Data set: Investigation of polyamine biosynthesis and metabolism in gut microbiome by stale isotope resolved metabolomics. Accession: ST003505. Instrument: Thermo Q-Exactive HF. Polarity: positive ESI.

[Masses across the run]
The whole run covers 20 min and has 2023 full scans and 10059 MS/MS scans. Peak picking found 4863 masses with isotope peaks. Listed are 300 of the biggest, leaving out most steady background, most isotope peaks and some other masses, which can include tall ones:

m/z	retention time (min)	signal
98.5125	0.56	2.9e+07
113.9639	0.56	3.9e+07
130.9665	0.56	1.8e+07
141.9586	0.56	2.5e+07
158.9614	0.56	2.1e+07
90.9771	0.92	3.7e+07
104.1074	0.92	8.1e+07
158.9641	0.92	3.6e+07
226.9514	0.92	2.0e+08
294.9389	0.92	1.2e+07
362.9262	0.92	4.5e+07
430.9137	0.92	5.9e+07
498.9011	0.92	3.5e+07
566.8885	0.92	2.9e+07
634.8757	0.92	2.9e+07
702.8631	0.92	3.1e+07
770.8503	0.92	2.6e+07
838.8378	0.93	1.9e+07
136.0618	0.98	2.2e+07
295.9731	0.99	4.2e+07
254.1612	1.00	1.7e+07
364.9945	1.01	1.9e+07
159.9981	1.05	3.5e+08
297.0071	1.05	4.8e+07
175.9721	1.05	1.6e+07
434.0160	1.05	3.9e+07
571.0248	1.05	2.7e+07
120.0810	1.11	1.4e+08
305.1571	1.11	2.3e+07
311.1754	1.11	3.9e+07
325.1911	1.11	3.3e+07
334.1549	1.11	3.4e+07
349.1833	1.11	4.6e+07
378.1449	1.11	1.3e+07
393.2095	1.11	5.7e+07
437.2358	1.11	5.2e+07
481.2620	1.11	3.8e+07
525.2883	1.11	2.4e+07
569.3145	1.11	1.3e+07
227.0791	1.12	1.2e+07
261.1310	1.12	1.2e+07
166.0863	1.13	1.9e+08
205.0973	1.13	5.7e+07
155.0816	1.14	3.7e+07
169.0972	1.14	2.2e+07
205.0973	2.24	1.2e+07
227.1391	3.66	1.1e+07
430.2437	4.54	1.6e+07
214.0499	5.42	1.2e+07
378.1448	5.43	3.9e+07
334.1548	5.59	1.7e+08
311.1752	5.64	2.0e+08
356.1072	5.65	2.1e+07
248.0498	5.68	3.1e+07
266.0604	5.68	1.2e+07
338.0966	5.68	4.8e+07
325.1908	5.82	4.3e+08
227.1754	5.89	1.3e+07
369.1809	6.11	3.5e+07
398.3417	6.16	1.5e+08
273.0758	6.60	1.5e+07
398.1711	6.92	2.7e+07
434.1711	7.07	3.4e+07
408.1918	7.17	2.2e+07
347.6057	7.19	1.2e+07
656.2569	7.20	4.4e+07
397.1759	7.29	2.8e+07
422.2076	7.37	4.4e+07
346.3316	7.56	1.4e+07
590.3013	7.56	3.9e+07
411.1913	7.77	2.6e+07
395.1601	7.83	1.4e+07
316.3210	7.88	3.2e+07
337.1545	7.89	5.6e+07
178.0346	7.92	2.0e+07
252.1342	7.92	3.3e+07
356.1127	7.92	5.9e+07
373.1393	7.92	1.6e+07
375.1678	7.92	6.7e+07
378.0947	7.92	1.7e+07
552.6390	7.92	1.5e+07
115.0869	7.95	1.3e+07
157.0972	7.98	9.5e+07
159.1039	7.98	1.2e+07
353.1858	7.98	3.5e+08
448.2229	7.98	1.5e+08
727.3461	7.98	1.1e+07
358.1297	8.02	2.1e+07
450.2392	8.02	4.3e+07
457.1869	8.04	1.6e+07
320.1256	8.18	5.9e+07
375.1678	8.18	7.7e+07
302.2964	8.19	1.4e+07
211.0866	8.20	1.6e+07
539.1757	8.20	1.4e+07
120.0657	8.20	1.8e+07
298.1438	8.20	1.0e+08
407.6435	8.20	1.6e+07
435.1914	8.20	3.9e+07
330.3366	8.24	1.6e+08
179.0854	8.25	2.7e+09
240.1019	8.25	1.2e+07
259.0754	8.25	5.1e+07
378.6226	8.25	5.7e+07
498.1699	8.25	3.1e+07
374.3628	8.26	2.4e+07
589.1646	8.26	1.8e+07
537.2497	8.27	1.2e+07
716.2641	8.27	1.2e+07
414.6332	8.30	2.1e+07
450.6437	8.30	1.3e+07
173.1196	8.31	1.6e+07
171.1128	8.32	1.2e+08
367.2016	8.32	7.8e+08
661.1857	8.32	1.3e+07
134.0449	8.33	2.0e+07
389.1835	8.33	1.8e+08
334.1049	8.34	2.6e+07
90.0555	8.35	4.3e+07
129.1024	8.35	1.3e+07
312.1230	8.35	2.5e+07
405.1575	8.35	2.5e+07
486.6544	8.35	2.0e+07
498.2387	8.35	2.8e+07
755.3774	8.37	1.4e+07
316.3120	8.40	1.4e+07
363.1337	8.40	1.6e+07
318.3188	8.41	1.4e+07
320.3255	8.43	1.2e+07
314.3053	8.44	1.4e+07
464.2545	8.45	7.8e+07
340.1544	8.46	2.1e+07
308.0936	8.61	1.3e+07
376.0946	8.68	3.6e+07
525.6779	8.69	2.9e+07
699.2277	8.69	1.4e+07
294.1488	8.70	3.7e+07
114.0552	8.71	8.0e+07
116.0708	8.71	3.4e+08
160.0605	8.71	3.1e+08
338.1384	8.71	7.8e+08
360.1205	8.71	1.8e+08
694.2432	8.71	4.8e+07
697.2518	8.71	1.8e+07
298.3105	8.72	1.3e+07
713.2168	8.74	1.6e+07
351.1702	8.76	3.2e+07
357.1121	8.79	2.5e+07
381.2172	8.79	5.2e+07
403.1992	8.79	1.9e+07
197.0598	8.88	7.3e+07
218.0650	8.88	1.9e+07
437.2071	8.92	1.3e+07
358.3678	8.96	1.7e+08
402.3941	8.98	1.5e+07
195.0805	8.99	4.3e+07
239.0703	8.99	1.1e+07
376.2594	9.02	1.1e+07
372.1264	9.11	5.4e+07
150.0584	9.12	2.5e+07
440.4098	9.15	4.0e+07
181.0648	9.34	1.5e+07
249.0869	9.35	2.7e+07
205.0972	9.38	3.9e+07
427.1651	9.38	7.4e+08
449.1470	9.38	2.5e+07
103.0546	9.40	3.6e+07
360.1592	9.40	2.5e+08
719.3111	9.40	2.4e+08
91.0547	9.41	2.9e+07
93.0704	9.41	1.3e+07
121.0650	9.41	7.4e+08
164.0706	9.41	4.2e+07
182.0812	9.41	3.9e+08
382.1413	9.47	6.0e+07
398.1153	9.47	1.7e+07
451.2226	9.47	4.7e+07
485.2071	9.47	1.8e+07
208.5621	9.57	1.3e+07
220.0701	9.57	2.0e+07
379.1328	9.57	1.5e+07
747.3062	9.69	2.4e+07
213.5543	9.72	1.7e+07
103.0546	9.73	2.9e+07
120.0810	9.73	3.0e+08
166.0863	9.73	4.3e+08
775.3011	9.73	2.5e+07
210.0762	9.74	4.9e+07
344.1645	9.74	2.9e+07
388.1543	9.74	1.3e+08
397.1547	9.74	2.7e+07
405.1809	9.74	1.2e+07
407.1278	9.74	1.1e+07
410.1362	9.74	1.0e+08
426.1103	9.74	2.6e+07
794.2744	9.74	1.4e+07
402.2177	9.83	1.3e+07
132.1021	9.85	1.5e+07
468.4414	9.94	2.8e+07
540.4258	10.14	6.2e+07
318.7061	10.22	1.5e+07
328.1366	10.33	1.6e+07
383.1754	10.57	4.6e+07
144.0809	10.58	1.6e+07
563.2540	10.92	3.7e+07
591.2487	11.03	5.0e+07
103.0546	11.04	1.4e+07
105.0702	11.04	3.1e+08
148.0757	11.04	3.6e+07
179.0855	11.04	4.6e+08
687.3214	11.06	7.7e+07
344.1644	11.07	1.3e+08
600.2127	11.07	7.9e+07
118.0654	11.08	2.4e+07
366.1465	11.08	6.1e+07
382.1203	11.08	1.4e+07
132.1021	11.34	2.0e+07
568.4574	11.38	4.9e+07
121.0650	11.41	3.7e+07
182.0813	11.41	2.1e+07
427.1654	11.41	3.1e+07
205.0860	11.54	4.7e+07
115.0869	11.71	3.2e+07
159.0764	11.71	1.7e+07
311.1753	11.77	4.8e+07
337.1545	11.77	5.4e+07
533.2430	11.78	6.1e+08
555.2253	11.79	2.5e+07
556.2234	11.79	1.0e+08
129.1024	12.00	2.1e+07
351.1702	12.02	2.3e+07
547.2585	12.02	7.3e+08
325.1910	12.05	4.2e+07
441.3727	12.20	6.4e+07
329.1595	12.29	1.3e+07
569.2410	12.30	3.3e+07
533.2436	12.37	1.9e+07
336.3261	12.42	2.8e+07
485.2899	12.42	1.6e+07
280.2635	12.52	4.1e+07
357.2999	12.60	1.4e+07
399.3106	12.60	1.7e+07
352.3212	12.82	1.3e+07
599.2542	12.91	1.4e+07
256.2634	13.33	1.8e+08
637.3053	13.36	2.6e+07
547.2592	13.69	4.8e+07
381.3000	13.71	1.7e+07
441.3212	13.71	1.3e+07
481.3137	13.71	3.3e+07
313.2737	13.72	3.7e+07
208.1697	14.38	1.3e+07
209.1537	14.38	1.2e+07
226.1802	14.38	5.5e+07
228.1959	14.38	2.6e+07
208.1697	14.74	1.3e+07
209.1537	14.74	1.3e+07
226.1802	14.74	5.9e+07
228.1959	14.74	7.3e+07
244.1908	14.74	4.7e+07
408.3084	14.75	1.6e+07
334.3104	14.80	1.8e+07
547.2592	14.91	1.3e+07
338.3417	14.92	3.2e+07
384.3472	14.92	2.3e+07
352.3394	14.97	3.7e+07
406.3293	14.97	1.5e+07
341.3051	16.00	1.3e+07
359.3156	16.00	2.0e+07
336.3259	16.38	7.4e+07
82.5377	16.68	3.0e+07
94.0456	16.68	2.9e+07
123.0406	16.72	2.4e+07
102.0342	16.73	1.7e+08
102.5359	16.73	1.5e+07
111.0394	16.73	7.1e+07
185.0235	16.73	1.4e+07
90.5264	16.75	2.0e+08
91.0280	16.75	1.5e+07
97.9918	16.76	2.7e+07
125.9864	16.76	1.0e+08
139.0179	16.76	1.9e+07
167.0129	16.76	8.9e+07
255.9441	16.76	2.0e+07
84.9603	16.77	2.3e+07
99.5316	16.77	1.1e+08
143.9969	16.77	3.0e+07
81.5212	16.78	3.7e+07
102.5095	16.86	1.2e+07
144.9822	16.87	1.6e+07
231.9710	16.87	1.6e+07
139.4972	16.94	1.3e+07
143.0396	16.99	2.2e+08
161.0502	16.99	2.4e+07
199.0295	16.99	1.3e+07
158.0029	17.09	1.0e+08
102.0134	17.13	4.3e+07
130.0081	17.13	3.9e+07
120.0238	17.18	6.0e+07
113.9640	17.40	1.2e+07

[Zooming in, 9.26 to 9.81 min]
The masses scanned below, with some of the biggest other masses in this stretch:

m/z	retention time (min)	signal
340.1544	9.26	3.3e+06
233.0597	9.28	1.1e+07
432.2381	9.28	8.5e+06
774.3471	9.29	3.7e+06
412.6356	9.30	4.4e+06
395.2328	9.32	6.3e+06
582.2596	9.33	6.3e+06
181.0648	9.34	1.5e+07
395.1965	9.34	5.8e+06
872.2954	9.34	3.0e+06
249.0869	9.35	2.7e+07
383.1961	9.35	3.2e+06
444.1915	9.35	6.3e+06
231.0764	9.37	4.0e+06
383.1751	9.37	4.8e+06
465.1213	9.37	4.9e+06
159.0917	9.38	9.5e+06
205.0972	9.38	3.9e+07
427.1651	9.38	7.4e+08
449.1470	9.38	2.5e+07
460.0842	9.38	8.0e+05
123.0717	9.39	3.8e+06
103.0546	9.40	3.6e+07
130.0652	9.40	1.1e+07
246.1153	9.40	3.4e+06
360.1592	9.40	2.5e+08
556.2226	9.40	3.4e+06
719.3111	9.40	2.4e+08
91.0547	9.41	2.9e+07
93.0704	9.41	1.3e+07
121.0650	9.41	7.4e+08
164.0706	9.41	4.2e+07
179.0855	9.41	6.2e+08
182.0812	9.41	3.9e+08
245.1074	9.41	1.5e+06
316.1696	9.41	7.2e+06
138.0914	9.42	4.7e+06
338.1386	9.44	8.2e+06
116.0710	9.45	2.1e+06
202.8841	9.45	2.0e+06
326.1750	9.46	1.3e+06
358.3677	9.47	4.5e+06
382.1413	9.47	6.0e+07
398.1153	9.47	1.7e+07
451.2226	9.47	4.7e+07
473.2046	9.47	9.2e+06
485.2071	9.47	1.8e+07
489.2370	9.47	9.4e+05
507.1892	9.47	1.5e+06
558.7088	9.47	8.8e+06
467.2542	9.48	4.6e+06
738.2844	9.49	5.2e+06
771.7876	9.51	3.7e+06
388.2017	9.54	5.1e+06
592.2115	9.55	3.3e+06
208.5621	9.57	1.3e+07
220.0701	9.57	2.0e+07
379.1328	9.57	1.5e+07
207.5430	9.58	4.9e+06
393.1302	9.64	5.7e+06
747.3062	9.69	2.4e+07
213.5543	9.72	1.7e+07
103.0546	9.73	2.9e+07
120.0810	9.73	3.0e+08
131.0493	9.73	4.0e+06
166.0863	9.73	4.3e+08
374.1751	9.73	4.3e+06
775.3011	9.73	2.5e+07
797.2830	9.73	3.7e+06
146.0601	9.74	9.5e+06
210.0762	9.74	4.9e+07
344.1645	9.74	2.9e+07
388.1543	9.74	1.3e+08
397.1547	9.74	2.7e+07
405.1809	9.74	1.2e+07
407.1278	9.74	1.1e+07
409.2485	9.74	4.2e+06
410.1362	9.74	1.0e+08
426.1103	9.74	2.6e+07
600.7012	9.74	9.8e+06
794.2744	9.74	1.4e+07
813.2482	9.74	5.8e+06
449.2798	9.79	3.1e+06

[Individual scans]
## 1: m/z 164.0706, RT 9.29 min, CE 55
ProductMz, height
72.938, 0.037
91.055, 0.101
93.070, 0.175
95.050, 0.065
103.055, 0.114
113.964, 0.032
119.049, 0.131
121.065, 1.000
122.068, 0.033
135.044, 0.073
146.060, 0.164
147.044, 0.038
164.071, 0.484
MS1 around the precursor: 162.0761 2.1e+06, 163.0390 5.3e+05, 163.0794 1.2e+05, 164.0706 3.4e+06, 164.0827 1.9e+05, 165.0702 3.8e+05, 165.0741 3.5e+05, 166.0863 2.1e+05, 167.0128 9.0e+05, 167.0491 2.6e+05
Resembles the [M+H]+ spectrum of noroxyhydrastinine (O=C1NCCc2cc3c(cc21)OCO3, m/z 192.0655); the precursor differs by -CO. So [M+H]+ of C9H9NO2. The scaffold is a hypothesis.
Peak assignments:
- 91.055 C7H7+ loss of C2H3NO2
- 119.049 C8H7O+ loss of CH3NO
- 121.065 C8H9O+ loss of HNCO
- 135.044 C8H7O2+ loss of CH3N
- 146.060 C9H8NO+ loss of H2O
- 147.044 C9H7O2+ loss of NH3
- 164.071 C9H10NO2+ (precursor)

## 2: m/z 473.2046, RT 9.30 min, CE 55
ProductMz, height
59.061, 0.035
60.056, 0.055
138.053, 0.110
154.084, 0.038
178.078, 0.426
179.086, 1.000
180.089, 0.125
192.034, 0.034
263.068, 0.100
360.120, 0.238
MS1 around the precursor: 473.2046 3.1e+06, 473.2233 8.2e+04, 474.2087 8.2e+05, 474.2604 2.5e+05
Ion C26H30N2NaO5+, likely [M+Na]+ of C26H30N2O5; structure open. Confidence 0.97.
Chance of each structure for C26H30N2O5 [M+Na]+:
- CCC(C)C(NC(=O)OCC1c2ccccc2-c2ccccc21)C(=O)N1CCCC1C(=O)O (0.06)
- CC(C)CC(NC(=O)C1CCCN1C(=O)OCC1c2ccccc2-c2ccccc21)C(=O)O (0.06)
- CC(C)CC(NC(=O)OCC1c2ccccc2-c2ccccc21)C(=O)N1CCCC1C(=O)O (0.05)
- CC(C)(C)N(CC(=O)O)C(=O)C1(NC(=O)OCC2c3ccccc3-c3ccccc32)CCC1 (0.04)
- none of these (0.79)
Peak assignments:
- 138.053 C5H9NNaO2+
- 178.078 C14H10+•
- 179.086 C14H11+
- 263.068 C15H12NaO3+

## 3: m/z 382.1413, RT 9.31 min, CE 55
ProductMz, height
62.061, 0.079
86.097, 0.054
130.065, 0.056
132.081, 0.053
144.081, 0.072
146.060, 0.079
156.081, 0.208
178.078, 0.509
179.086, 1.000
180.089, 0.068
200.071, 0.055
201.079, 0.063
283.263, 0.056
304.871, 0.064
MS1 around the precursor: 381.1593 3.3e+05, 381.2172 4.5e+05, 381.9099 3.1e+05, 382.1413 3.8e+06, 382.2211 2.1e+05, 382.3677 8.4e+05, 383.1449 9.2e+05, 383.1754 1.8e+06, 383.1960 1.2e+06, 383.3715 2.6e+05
Ion C23H21NNaO3+, likely [M+Na]+ of C23H21NO3; structure open. Confidence 0.90. Likely class: Fluorenes. This ion alone may not settle the call.
Peak assignments:
- 62.061 C2H8NO+
- 86.097 C5H12N+
- 130.065 C9H8N+
- 132.081 C9H10N+
- 144.081 C10H10N+
- 146.060 C9H8NO+
- 156.081 C11H10N+
- 178.078 C14H10+•
- 179.086 C14H11+
- 200.071 C12H10NO2+

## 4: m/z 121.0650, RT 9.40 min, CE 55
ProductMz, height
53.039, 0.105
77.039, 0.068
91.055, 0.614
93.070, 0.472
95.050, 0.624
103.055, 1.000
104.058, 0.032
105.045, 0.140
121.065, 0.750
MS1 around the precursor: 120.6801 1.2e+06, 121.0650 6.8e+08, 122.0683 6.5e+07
The ion is C8H9O+. Possibly formed in the source. Confidence 1.00.
Peak assignments:
- 53.039 C4H5+ loss of C4H4O
- 77.039 C6H5+ loss of C2H4O
- 91.055 C7H7+ loss of CH2O
- 93.070 C7H9+ loss of CO
- 95.050 C6H7O+ loss of C2H2
- 103.055 C8H7+ loss of H2O
- 121.065 C8H9O+ (precursor)

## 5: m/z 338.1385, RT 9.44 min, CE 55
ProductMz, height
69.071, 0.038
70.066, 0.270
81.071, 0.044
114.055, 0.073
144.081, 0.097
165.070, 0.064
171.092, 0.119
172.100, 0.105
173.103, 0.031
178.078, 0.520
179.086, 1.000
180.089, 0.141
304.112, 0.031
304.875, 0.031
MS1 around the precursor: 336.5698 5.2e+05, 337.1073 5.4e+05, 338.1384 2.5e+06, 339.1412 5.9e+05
The ion is C20H20NO4+. Confidence 1.00. Likely class: Fluorenes.
Peak assignments:
- 70.066 C4H8N+
- 81.071 C6H9+
- 114.055 C5H8NO2+
- 144.081 C10H10N+
- 165.070 C13H9+
- 178.078 C14H10+•
- 179.086 C14H11+

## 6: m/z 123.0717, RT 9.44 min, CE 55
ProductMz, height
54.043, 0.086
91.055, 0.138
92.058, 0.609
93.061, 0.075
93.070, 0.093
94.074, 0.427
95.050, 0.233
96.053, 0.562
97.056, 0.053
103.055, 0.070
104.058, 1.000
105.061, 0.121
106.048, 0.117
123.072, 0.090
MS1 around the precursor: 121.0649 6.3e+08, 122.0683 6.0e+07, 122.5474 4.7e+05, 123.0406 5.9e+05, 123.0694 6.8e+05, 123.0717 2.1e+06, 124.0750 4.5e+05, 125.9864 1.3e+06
Not annotated.

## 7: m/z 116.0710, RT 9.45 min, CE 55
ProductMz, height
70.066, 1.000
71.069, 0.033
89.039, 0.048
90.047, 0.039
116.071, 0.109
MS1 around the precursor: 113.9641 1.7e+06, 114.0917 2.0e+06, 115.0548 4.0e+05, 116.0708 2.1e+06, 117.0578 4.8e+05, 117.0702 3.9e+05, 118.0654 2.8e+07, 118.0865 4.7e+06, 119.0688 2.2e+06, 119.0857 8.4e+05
Likely Proline, O=C(O)C1CCCN1 (C5H9NO2, [M+H]+). Confidence 0.76. Likely class: Carboxylic acids and derivatives.
Chance of each structure for C5H9NO2 [M+H]+:
- Proline, O=C(O)C1CCCN1 (0.76)
- none of these (0.24)
Peak assignments:
- 70.066 C4H8N+ pyrrolinium (proline/pyrrolidine immonium)
- 116.071 C5H10NO2+ (precursor)

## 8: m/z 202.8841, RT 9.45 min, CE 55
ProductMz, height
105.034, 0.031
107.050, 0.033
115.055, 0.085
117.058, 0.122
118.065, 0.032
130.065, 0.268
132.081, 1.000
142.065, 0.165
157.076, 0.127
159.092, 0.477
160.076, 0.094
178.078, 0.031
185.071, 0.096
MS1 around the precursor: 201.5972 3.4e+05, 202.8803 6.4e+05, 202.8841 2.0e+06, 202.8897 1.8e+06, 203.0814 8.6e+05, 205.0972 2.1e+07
Not annotated. The spectrum may be mixed.

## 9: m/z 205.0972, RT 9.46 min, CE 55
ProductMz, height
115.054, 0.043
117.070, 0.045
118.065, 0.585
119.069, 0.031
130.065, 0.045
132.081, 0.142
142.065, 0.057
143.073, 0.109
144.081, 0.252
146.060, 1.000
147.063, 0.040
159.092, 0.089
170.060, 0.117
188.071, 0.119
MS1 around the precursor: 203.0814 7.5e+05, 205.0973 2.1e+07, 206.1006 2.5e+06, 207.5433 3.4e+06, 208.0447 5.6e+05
Putatively Tryptophan (C11H12N2O2, [M+H]+): NC(Cc1c[nH]c2ccccc12)C(=O)O. (Indoles and derivatives).
Peak assignments:
- 115.054 C9H7+ loss of C2H6N2O2
- 117.070 C9H9+ loss of C2H4N2O2
- 118.065 C8H8N+ (piece *c1c[nH]c2ccccc12)
- 130.065 C9H8N+ indolylmethyl (quinolinium)
- 132.081 C9H10N+ (piece *Cc1c[nH]c2ccccc12)
- 142.065 C10H8N+ loss of CH5NO2
- 143.073 C10H9N+•
- 144.081 C10H10N+ loss of CH3NO2
- 146.060 C9H8NO+ loss of C2H5NO
- 159.092 C10H11N2+ tryptophan immonium
- 170.060 C11H8NO+ loss of H2O + NH3
- 188.071 C11H10NO2+ loss of NH3

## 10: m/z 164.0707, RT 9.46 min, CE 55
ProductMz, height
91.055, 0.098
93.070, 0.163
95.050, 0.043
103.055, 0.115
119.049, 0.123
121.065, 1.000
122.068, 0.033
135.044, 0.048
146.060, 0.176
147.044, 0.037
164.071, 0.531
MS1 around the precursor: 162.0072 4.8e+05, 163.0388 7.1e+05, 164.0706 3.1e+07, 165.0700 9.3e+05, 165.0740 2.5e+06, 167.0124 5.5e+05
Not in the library, but it fragments like noroxyhydrastinine (O=C1NCCc2cc3c(cc21)OCO3) offset by -27.9949 = -CO. Formula C9H9NO2, [M+H]+. The link is tentative.
Peak assignments:
- 91.055 C7H7+ loss of C2H3NO2
- 119.049 C8H7O+ loss of CH3NO
- 121.065 C8H9O+ loss of HNCO
- 135.044 C8H7O2+ loss of CH3N
- 146.060 C9H8NO+ loss of H2O
- 147.044 C9H7O2+ loss of NH3
- 164.071 C9H10NO2+ (precursor)

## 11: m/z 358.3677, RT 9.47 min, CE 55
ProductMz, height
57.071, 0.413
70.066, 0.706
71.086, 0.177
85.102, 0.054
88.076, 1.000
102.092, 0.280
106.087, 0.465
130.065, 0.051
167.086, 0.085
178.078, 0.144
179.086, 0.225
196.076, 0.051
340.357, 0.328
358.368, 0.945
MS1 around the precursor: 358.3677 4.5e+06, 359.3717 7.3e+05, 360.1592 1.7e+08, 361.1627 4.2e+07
The ion is C22H48NO2+. Confidence 1.00.
Peak assignments:
- 57.071 C4H9+
- 71.086 C5H11+
- 85.102 C6H13+
- 358.368 C22H48NO2+ (precursor)

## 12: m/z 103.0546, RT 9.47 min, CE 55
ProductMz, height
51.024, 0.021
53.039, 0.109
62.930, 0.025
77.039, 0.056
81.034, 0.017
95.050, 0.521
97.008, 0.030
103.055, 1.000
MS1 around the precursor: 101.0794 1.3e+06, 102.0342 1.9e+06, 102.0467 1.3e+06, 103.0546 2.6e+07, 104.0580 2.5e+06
Comes out with scan 1, whose fragments include this mass, so it may be a piece formed before the scan. Without that clue: The ion is C8H7+.

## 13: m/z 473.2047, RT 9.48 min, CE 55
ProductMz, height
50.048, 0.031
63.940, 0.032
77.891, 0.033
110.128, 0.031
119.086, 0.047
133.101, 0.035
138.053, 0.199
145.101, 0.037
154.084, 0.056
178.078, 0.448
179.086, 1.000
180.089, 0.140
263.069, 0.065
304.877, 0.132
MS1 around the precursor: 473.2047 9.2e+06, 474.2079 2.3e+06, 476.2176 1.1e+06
Ion C26H30N2NaO5+, likely [M+Na]+ of C26H30N2O5; structure open. Confidence 0.98.
Chance of each structure for C26H30N2O5 [M+Na]+:
- CCC(C)C(NC(=O)OCC1c2ccccc2-c2ccccc21)C(=O)N1CCCC1C(=O)O (0.06)
- CC(C)CC(NC(=O)C1CCCN1C(=O)OCC1c2ccccc2-c2ccccc21)C(=O)O (0.06)
- CC(C)CC(NC(=O)OCC1c2ccccc2-c2ccccc21)C(=O)N1CCCC1C(=O)O (0.05)
- CC(C)(C)N(CC(=O)O)C(=O)C1(NC(=O)OCC2c3ccccc3-c3ccccc32)CCC1 (0.04)
- none of these (0.79)
Peak assignments:
- 119.086 C9H11+
- 138.053 C5H9NNaO2+
- 154.084 C6H13NNaO2+
- 178.078 C14H10+•
- 179.086 C14H11+
- 263.069 C15H12NaO3+

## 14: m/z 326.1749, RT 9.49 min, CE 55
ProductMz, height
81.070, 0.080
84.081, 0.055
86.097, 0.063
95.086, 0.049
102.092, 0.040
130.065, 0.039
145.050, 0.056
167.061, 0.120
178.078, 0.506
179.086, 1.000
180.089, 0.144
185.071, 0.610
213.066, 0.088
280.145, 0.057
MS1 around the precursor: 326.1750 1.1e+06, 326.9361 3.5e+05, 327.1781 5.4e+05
Low-mass fragments fit 86.097 C5H12N+, 84.081 C5H10N+, 81.070 C6H9+.

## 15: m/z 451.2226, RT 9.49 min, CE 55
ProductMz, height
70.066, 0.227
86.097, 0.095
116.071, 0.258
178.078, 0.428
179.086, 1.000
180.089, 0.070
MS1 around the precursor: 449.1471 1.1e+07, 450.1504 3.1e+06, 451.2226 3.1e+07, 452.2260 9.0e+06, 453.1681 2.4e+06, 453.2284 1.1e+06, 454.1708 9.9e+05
Appears at about the same time as scan 2, and the two masses fit one molecule, C26H30N2O5, as [M+Na]+ there and [M+H]+ here. [M+H]+ of C26H30N2O5; a weak lead is CC(C)CC(NC(=O)OCC1c2ccccc2-c2ccccc21)C(=O)N1CCCC1C(=O)O or something close to it. Confidence 0.51.
Chance of each structure for C26H30N2O5 [M+H]+:
- CC(C)CC(NC(=O)OCC1c2ccccc2-c2ccccc21)C(=O)N1CCCC1C(=O)O (0.08)
- CCC(C)C(NC(=O)OCC1c2ccccc2-c2ccccc21)C(=O)N1CCCC1C(=O)O (0.04)
- none of these (0.88)
Peak assignments:
- 70.066 C4H8N+
- 86.097 C5H12N+
- 116.071 C5H10NO2+
- 178.078 C14H10+•
- 179.086 C14H11+

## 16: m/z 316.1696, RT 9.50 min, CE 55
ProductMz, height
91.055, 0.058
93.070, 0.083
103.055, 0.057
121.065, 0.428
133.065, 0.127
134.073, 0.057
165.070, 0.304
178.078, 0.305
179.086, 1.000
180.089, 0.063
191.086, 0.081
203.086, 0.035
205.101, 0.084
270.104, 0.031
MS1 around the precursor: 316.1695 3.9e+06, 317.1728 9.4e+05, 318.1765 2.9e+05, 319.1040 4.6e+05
Tentative composition C22H22NO+. Confidence 0.75.
Peak assignments:
- 91.055 C7H7+
- 93.070 C7H9+
- 103.055 C8H7+
- 121.065 C8H9O+
- 133.065 C9H9O+
- 165.070 C13H9+
- 178.078 C14H10+•
- 179.086 C14H11+
- 191.086 C15H11+
- 205.101 C16H13+

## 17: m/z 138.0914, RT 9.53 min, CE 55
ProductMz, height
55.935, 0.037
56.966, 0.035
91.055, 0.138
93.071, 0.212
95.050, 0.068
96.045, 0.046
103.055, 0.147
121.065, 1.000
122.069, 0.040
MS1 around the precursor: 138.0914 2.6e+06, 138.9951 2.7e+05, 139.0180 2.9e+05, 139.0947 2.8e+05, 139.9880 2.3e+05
Elutes with scan 4, and the two masses fit one molecule, C8H8O, as [M+H]+ there and [M+NH4]+ here. So this ion is probably C8H12NO+.
Peak assignments:
- 91.055 C7H7+ loss of CH5NO
- 93.071 C7H9+ loss of CH3NO
- 95.050 C6H7O+ loss of C2H5N
- 96.045 C5H6NO+ loss of C3H6
- 103.055 C8H7+ loss of H2O + NH3
- 121.065 C8H9O+ loss of NH3

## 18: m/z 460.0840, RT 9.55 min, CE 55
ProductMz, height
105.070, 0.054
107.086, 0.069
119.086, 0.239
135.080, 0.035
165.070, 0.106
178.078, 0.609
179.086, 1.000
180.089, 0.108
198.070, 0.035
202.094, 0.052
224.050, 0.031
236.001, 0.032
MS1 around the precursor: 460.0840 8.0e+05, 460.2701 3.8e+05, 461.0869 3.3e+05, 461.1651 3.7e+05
Low-mass fragments fit 119.086 C9H11+, 107.086 C8H11+, 105.070 C8H9+.

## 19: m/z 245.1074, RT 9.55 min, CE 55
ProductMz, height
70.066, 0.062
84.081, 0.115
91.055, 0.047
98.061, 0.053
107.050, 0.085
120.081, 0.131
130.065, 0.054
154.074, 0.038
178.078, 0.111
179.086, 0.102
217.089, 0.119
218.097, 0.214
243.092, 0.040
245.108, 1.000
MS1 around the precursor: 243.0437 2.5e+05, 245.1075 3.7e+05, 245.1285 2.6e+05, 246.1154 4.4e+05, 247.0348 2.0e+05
Tentative composition C17H13N2+. Confidence 0.58.
Peak assignments:
- 91.055 C7H7+
- 130.065 C9H8N+
- 178.078 C14H10+•
- 179.086 C14H11+ loss of C3H2N2
- 217.089 C16H11N+•
- 218.097 C16H12N+ loss of HCN
- 245.108 C17H13N2+ (precursor)

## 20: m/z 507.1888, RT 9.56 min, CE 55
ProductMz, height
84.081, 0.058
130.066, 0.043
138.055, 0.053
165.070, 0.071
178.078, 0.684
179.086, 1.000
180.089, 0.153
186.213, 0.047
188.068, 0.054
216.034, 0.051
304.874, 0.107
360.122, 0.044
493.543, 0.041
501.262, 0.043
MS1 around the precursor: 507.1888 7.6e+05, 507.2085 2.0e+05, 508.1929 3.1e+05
[M+Na]+ of C29H28N2O5; a weak lead is O=C(NC(Cc1ccccc1)C(=O)N1CCCC1C(=O)O)OCC1c2ccccc2-c2ccccc21 or something close to it. Confidence 0.66. Likely class: Carboxylic acids and derivatives. This ion alone may not settle the call.
Peak assignments:
- 84.081 C5H10N+
- 130.066 C9H8N+
- 138.055 C7H8NO2+
- 165.070 C13H9+
- 178.078 C14H10+•
- 179.086 C14H11+
- 188.068 C9H11NNaO2+
- 360.122 C20H19NNaO4+

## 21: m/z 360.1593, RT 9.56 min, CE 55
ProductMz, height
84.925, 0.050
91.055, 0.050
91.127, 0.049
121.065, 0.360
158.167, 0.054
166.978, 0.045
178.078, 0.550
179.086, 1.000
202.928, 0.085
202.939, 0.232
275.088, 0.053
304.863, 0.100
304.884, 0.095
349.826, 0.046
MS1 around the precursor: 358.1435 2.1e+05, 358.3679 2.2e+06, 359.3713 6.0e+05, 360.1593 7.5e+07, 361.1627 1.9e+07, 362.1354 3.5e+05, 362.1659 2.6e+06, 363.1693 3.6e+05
This mass peaks at the same time as that of scan 3, and together they fit one molecule, C23H21NO3, as [M+Na]+ there and [M+H]+ here. That would make the ion C23H22NO3+.
Peak assignments:
- 91.055 C7H7+
- 121.065 C8H9O+
- 178.078 C14H10+•
- 179.086 C14H11+

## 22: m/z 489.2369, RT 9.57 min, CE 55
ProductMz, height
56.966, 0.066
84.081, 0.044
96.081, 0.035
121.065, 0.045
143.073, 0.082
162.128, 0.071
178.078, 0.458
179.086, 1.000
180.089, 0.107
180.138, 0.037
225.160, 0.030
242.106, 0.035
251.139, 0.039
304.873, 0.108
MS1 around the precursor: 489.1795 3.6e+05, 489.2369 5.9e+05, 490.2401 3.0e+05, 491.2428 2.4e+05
Tentative composition C27H34N2NaO5+. This ion alone may not settle the call. Confidence 0.67.
Peak assignments:
- 84.081 C5H10N+
- 121.065 C8H9O+
- 162.128 C11H16N+
- 178.078 C14H10+•
- 179.086 C14H11+

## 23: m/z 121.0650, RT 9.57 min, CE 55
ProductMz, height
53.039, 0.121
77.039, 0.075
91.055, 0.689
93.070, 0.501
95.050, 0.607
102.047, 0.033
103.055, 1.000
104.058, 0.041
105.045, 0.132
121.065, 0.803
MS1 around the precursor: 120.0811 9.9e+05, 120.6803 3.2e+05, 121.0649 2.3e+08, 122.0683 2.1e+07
The ion is C8H9O+. Possibly formed in the source. Confidence 1.00.
Peak assignments:
- 53.039 C4H5+ loss of C4H4O
- 77.039 C6H5+ loss of C2H4O
- 91.055 C7H7+ loss of CH2O
- 93.070 C7H9+ loss of CO
- 95.050 C6H7O+ loss of C2H2
- 103.055 C8H7+ loss of H2O
- 121.065 C8H9O+ (precursor)

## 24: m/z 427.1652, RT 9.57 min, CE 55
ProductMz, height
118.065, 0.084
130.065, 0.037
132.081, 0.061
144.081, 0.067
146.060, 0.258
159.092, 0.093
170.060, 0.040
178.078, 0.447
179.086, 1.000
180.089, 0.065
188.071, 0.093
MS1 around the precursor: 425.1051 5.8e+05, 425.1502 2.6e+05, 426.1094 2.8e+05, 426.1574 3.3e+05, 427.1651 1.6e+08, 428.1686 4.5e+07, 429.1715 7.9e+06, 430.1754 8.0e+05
[M+H]+ of C26H22N2O4; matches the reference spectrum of c1(CC(NC(=O)OCC2c3ccccc3-c3ccccc32)C(=O)O)c[nH]c2ccccc12. No standard was run, so an isomer is possible.
Peak assignments:
- 118.065 C8H8N+ (piece *c1c[nH]c2ccccc12)
- 130.065 C9H8N+ indolylmethyl (quinolinium)
- 132.081 C9H10N+ (piece *Cc1c[nH]c2ccccc12)
- 144.081 C10H10N+
- 146.060 C9H8NO+
- 159.092 C10H11N2+ tryptophan immonium
- 170.060 C11H8NO+
- 178.078 C14H10+•
- 179.086 C14H11+ (piece *CC1c2ccccc2-c2ccccc21)
- 188.071 C11H10NO2+ (piece *C(Cc1c[nH]c2ccccc12)C(=O)O)

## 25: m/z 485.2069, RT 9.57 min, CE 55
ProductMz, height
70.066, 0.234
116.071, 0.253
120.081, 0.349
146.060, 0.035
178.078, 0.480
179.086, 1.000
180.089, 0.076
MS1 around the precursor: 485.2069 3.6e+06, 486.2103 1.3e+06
Appears at about the same time as scan 20, and the two masses fit one molecule, C29H28N2O5, as [M+Na]+ there and [M+H]+ here. Likely O=C(NC(Cc1ccccc1)C(=O)N1CCCC1C(=O)O)OCC1c2ccccc2-c2ccccc21 or a close isomer (C29H28N2O5, [M+H]+). Confidence 0.72. Likely class: Carboxylic acids and derivatives.
Peak assignments:
- 70.066 C4H8N+
- 116.071 C5H10NO2+
- 120.081 C8H10N+
- 178.078 C14H10+•
- 179.086 C14H11+

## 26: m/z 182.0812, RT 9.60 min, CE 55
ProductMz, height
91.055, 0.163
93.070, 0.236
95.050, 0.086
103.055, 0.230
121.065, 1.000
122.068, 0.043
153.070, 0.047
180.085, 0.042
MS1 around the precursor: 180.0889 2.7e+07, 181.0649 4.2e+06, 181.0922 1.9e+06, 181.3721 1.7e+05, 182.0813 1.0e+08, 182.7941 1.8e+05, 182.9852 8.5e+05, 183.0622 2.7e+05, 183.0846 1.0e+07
The ion is C9H12NO3+. Confidence 1.00.
Peak assignments:
- 91.055 C7H7+ loss of C2H5NO3
- 93.070 C7H9+ loss of C2H3NO3
- 95.050 C6H7O+ loss of C3H5NO2
- 103.055 C8H7+ loss of CH5NO3
- 121.065 C8H9O+ loss of CH3NO2

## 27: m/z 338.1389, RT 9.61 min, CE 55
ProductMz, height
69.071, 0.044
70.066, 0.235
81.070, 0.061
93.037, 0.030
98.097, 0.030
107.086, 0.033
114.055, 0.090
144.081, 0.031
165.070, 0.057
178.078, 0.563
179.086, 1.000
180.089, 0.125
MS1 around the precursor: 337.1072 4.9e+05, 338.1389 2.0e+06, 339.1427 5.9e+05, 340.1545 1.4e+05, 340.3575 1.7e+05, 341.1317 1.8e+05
The ion is C20H20NO4+. Confidence 1.00. Likely class: Fluorenes.
Peak assignments:
- 69.071 C5H9+
- 70.066 C4H8N+
- 81.070 C6H9+
- 114.055 C5H8NO2+
- 165.070 C13H9+
- 178.078 C14H10+•
- 179.086 C14H11+

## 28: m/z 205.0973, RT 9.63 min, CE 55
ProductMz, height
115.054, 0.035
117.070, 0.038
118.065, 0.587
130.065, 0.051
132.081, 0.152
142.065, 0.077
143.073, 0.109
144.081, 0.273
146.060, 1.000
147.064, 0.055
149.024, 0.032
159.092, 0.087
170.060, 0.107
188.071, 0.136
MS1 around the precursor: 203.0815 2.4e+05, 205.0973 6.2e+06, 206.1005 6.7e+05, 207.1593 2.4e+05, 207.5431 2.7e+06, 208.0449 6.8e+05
Putatively Tryptophan (C11H12N2O2, [M+H]+): NC(Cc1c[nH]c2ccccc12)C(=O)O.
Peak assignments:
- 115.054 C9H7+ loss of C2H6N2O2
- 117.070 C9H9+ loss of C2H4N2O2
- 118.065 C8H8N+ (piece *c1c[nH]c2ccccc12)
- 130.065 C9H8N+ indolylmethyl (quinolinium)
- 132.081 C9H10N+ (piece *Cc1c[nH]c2ccccc12)
- 142.065 C10H8N+ loss of CH5NO2
- 143.073 C10H9N+•
- 144.081 C10H10N+ loss of CH3NO2
- 146.060 C9H8NO+ loss of C2H5NO
- 159.092 C10H11N2+ tryptophan immonium
- 170.060 C11H8NO+ loss of H2O + NH3
- 188.071 C11H10NO2+ loss of NH3

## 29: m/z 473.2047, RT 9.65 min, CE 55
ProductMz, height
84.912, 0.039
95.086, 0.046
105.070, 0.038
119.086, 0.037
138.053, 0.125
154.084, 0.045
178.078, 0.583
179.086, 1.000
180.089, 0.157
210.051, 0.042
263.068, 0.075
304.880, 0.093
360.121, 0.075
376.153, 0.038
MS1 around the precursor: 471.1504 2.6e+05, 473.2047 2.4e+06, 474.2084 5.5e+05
Comes out with scan 15, and the two masses fit one molecule, C26H30N2O5, as [M+H]+ there and [M+Na]+ here. The ion is then C26H30N2NaO5+.
Chance of each structure for C26H30N2O5 [M+Na]+:
- CCC(C)C(NC(=O)OCC1c2ccccc2-c2ccccc21)C(=O)N1CCCC1C(=O)O (0.06)
- CC(C)CC(NC(=O)C1CCCN1C(=O)OCC1c2ccccc2-c2ccccc21)C(=O)O (0.06)
- CC(C)CC(NC(=O)OCC1c2ccccc2-c2ccccc21)C(=O)N1CCCC1C(=O)O (0.05)
- CC(C)(C)N(CC(=O)O)C(=O)C1(NC(=O)OCC2c3ccccc3-c3ccccc32)CCC1 (0.04)
- none of these (0.79)
Peak assignments:
- 95.086 C7H11+
- 138.053 C5H9NNaO2+
- 154.084 C6H13NNaO2+
- 178.078 C14H10+•
- 179.086 C14H11+
- 263.068 C12H11N2O5+

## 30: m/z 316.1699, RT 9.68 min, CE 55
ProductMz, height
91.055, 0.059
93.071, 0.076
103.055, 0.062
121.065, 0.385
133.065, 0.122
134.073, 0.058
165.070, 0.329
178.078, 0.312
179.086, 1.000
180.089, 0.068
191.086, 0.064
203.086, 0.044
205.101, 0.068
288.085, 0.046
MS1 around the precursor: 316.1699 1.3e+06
Tentative composition C22H22NO+. Confidence 0.75.
Peak assignments:
- 91.055 C7H7+
- 93.071 C7H9+
- 103.055 C8H7+
- 121.065 C8H9O+
- 133.065 C9H9O+
- 165.070 C13H9+
- 178.078 C14H10+•
- 179.086 C14H11+
- 191.086 C15H11+
- 203.086 C16H11+
- 205.101 C16H13+

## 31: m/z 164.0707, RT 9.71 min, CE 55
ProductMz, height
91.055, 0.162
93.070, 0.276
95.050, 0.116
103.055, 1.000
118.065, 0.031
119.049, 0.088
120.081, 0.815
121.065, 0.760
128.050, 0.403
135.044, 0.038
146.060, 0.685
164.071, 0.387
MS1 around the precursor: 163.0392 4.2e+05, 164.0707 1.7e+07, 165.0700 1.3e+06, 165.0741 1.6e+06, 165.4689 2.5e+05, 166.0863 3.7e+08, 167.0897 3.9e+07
The ion is C9H10NO2+. Confidence 1.00.
Chance of each structure for C9H9NO2 [M+H]+:
- 4-phenyl-1,3-oxazolidin-2-one, O=C1NC(c2ccccc2)CO1 (0.49)
- 2-isocyanato-2-phenylethanol, O=C=NC(CO)c1ccccc1 (0.04)
- 5-phenyl-1,3-oxazolidin-2-one, O=C1NCC(c2ccccc2)O1 (0.03)
- none of these (0.44)
Peak assignments:
- 91.055 C7H7+ loss of C2H3NO2
- 93.070 C7H9+ loss of C2HNO2
- 95.050 C6H7O+ loss of C3H3NO
- 103.055 C8H7+ loss of CH3NO2
- 119.049 C8H7O+ loss of CH3NO
- 120.081 C8H10N+ loss of CO2
- 121.065 C8H9O+ loss of HNCO
- 128.050 C9H6N+ loss of 2 H2O
- 146.060 C9H8NO+ loss of H2O
- 164.071 C9H10NO2+ (precursor)

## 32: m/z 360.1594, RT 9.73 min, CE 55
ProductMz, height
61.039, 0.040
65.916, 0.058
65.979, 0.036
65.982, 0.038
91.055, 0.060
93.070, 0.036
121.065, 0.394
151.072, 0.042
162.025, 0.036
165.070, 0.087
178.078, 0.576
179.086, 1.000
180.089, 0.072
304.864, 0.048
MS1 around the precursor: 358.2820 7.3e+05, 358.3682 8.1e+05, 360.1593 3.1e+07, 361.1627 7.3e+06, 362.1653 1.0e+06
This mass peaks at the same time as that of scan 3, and together they fit one molecule, C23H21NO3, as [M+Na]+ there and [M+H]+ here. That would make the ion C23H22NO3+.
Peak assignments:
- 91.055 C7H7+
- 121.065 C8H9O+
- 165.070 C13H9+
- 178.078 C14H10+•
- 179.086 C14H11+

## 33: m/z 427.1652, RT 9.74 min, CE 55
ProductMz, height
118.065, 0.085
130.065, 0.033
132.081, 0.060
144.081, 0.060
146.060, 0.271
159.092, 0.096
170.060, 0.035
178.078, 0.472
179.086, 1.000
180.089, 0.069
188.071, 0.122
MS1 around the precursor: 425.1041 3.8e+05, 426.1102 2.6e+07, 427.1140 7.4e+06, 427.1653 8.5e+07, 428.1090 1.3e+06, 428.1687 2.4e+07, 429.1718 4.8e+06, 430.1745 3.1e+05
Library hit: O=C(NC(Cc1c[nH]c2ccccc12)C(=O)O)OCC1c2ccccc2-c2ccccc21; C26H22N2O4; [M+H]+.
Peak assignments:
- 118.065 C8H8N+ (piece *c1c[nH]c2ccccc12)
- 130.065 C9H8N+ indolylmethyl (quinolinium)
- 132.081 C9H10N+ (piece *Cc1c[nH]c2ccccc12)
- 144.081 C10H10N+
- 146.060 C9H8NO+
- 159.092 C10H11N2+ tryptophan immonium
- 170.060 C11H8NO+
- 178.078 C14H10+•
- 179.086 C14H11+ (piece *CC1c2ccccc2-c2ccccc21)
- 188.071 C11H10NO2+ (piece *C(Cc1c[nH]c2ccccc12)C(=O)O)

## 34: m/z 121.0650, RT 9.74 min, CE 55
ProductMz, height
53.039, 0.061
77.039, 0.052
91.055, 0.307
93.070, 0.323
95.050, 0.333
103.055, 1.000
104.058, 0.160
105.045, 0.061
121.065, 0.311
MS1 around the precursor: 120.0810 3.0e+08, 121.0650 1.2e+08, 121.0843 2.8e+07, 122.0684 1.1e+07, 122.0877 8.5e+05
Appears at about the same time as scan 26, whose fragments include this mass, so it may be a piece formed before the scan. From this scan alone: The ion is C8H9O+. Possibly formed in the source. Confidence 1.00.
Peak assignments:
- 53.039 C4H5+ loss of C4H4O
- 77.039 C6H5+ loss of C2H4O
- 91.055 C7H7+ loss of CH2O
- 93.070 C7H9+ loss of CO
- 95.050 C6H7O+ loss of C2H2
- 103.055 C8H7+ loss of H2O
- 121.065 C8H9O+ (precursor)

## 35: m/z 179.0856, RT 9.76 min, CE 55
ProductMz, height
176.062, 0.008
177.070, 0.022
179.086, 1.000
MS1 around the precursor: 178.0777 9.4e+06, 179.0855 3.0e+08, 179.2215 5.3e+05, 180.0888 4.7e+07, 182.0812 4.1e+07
Comes out with scan 24, which has this ion among its fragments, so it may be a piece broken off in the ion source. Without that clue: The ion is C14H11+. Possibly formed in the source.

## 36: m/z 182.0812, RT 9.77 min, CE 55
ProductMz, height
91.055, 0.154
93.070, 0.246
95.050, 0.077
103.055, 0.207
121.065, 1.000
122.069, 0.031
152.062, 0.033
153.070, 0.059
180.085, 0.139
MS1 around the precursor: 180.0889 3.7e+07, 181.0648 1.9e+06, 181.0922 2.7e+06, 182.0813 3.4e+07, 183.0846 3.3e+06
The ion is C9H12NO3+. Confidence 1.00.
Peak assignments:
- 91.055 C7H7+ loss of C2H5NO3
- 93.070 C7H9+ loss of C2H3NO3
- 95.050 C6H7O+ loss of C3H5NO2
- 103.055 C8H7+ loss of CH5NO3
- 121.065 C8H9O+ loss of CH3NO2

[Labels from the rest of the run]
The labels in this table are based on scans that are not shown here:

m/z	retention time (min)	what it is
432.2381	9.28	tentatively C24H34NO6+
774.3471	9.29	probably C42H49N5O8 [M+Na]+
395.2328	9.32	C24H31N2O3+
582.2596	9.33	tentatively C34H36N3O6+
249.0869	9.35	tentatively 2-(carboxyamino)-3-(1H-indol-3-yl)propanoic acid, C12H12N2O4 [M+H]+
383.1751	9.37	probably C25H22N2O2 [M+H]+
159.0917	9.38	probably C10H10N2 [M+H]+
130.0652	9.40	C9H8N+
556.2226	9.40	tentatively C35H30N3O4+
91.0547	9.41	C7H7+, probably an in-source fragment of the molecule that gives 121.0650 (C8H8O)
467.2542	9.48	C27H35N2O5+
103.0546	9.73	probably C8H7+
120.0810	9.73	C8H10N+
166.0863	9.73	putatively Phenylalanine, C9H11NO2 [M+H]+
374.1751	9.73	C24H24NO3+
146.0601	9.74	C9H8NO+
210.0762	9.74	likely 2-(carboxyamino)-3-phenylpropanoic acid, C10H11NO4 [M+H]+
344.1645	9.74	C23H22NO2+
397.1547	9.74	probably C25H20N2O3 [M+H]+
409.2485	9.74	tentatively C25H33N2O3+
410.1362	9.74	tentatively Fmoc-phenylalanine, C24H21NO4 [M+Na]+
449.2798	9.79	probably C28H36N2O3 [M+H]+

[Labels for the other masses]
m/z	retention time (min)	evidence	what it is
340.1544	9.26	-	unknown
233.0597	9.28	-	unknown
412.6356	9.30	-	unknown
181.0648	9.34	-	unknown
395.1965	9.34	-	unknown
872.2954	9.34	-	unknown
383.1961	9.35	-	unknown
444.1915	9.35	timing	probably [M+NH4]+ of the molecule that gives 427.1651 (C26H22N2O4)
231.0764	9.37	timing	probably [M+H-H2O]+ of the molecule that gives 249.0869 (C12H12N2O4)
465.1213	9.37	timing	probably [M+K]+ of the molecule that gives 427.1651 (C26H22N2O4)
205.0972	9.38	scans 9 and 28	putatively Tryptophan, C11H12N2O2 [M+H]+
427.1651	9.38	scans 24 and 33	putatively O=C(NC(Cc1c[nH]c2ccccc12)C(=O)O)OCC1c2ccccc2-c2ccccc21, C26H22N2O4 [M+H]+
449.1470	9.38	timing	probably [M+Na]+ of the molecule that gives 427.1651 (C26H22N2O4)
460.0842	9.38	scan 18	unknown
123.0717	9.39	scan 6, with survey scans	probably an isotope peak of 121.0650
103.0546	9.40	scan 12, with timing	probably [M+H-H2O]+ of the molecule that gives 121.0650 (C8H8O)
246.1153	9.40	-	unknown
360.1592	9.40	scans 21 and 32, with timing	probably [M+H]+ of the molecule that gives 382.1413 (C23H21NO3)
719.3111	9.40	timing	probably [2M+H]+ of the molecule that gives 382.1413 (C23H21NO3)
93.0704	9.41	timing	probably an in-source fragment of the molecule that gives 121.0650 (C8H8O)
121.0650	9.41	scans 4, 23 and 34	C8H9O+, which with 138.0914, 103.0546, 91.0547 and 93.0704 fits [M+H]+ of C8H8O
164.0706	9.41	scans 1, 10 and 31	probably C9H9NO2 [M+H]+
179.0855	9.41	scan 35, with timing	C14H11+, probably an in-source fragment of the molecule that gives 427.1651 (C26H22N2O4)
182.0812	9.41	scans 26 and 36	C9H12NO3+
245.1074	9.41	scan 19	tentatively C17H13N2+
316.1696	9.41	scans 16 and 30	tentatively C22H22NO+
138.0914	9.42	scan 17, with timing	probably [M+NH4]+ of the molecule that gives 121.0650 (C8H8O)
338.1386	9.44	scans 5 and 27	C20H20NO4+
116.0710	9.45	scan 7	likely Proline, C5H9NO2 [M+H]+
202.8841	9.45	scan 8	unknown
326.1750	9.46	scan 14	unknown
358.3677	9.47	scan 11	C22H48NO2+
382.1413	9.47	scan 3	probably C23H21NO3 [M+Na]+
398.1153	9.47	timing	probably [M+K]+ of the molecule that gives 382.1413 (C23H21NO3)
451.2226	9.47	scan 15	tentatively CC(C)CC(NC(=O)OCC1c2ccccc2-c2ccccc21)C(=O)N1CCCC1C(=O)O or an isomer, C26H30N2O5 [M+H]+
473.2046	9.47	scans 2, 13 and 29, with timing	probably [M+Na]+ of the molecule that gives 451.2226 (C26H30N2O5)
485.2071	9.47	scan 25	likely O=C(NC(Cc1ccccc1)C(=O)N1CCCC1C(=O)O)OCC1c2ccccc2-c2ccccc21 or an isomer, C29H28N2O5 [M+H]+
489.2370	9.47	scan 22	tentatively C27H34N2NaO5+
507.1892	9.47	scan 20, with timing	probably [M+Na]+ of the molecule that gives 485.2071 (C29H28N2O5)
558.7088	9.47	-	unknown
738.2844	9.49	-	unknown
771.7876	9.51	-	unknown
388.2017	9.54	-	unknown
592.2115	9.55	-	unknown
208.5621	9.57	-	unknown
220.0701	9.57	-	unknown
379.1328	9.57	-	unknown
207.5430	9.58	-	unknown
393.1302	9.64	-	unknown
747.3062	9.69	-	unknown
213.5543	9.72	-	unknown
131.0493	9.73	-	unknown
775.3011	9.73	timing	probably [2M+H]+ of the molecule that gives 410.1362 (tentatively Fmoc-phenylalanine)
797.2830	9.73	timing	probably [2M+Na]+ of the molecule that gives 410.1362 (tentatively Fmoc-phenylalanine)
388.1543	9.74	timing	probably [M+H]+ of the molecule that gives 410.1362 (tentatively Fmoc-phenylalanine)
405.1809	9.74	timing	probably [M+NH4]+ of the molecule that gives 410.1362 (tentatively Fmoc-phenylalanine)
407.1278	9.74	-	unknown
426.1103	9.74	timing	probably [M+K]+ of the molecule that gives 410.1362 (tentatively Fmoc-phenylalanine)
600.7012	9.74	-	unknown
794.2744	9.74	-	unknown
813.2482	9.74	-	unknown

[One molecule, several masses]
- At 9.35 min, 2 masses probably come from one molecule, tentatively 2-(carboxyamino)-3-(1H-indol-3-yl)propanoic acid (C12H12N2O4): 249.0869 [M+H]+ and 231.0764 [M+H-H2O]+.
- At 9.38 min, 5 masses probably come from one molecule, putatively O=C(NC(Cc1c[nH]c2ccccc12)C(=O)O)OCC1c2ccccc2-c2ccccc21 (C26H22N2O4): 427.1651 [M+H]+, 449.1470 [M+Na]+, 444.1915 [M+NH4]+, 465.1213 [M+K]+ and 179.0855 fragment.
- At 9.41 min, 5 masses probably come from one molecule, C8H8O: 121.0650 [M+H]+, 138.0914 [M+NH4]+, 103.0546 [M+H-H2O]+, 91.0547 fragment and 93.0704 fragment.
- At 9.47 min, 2 masses probably come from one molecule, likely O=C(NC(Cc1ccccc1)C(=O)N1CCCC1C(=O)O)OCC1c2ccccc2-c2ccccc21 or an isomer (C29H28N2O5): 485.2071 [M+H]+ and 507.1892 [M+Na]+.
- At 9.47 min, 2 masses probably come from one molecule, tentatively CC(C)CC(NC(=O)OCC1c2ccccc2-c2ccccc21)C(=O)N1CCCC1C(=O)O or an isomer (C26H30N2O5): 451.2226 [M+H]+ and 473.2046 [M+Na]+.
- At 9.47 min, 4 masses probably come from one molecule, C23H21NO3: 382.1413 [M+Na]+, 360.1592 [M+H]+, 398.1153 [M+K]+ and 719.3111 [2M+H]+.
- At 9.74 min, 6 masses probably come from one molecule, tentatively Fmoc-phenylalanine (C24H21NO4): 410.1362 [M+Na]+, 388.1543 [M+H]+, 405.1809 [M+NH4]+, 426.1103 [M+K]+, 775.3011 [2M+H]+ and 797.2830 [2M+Na]+.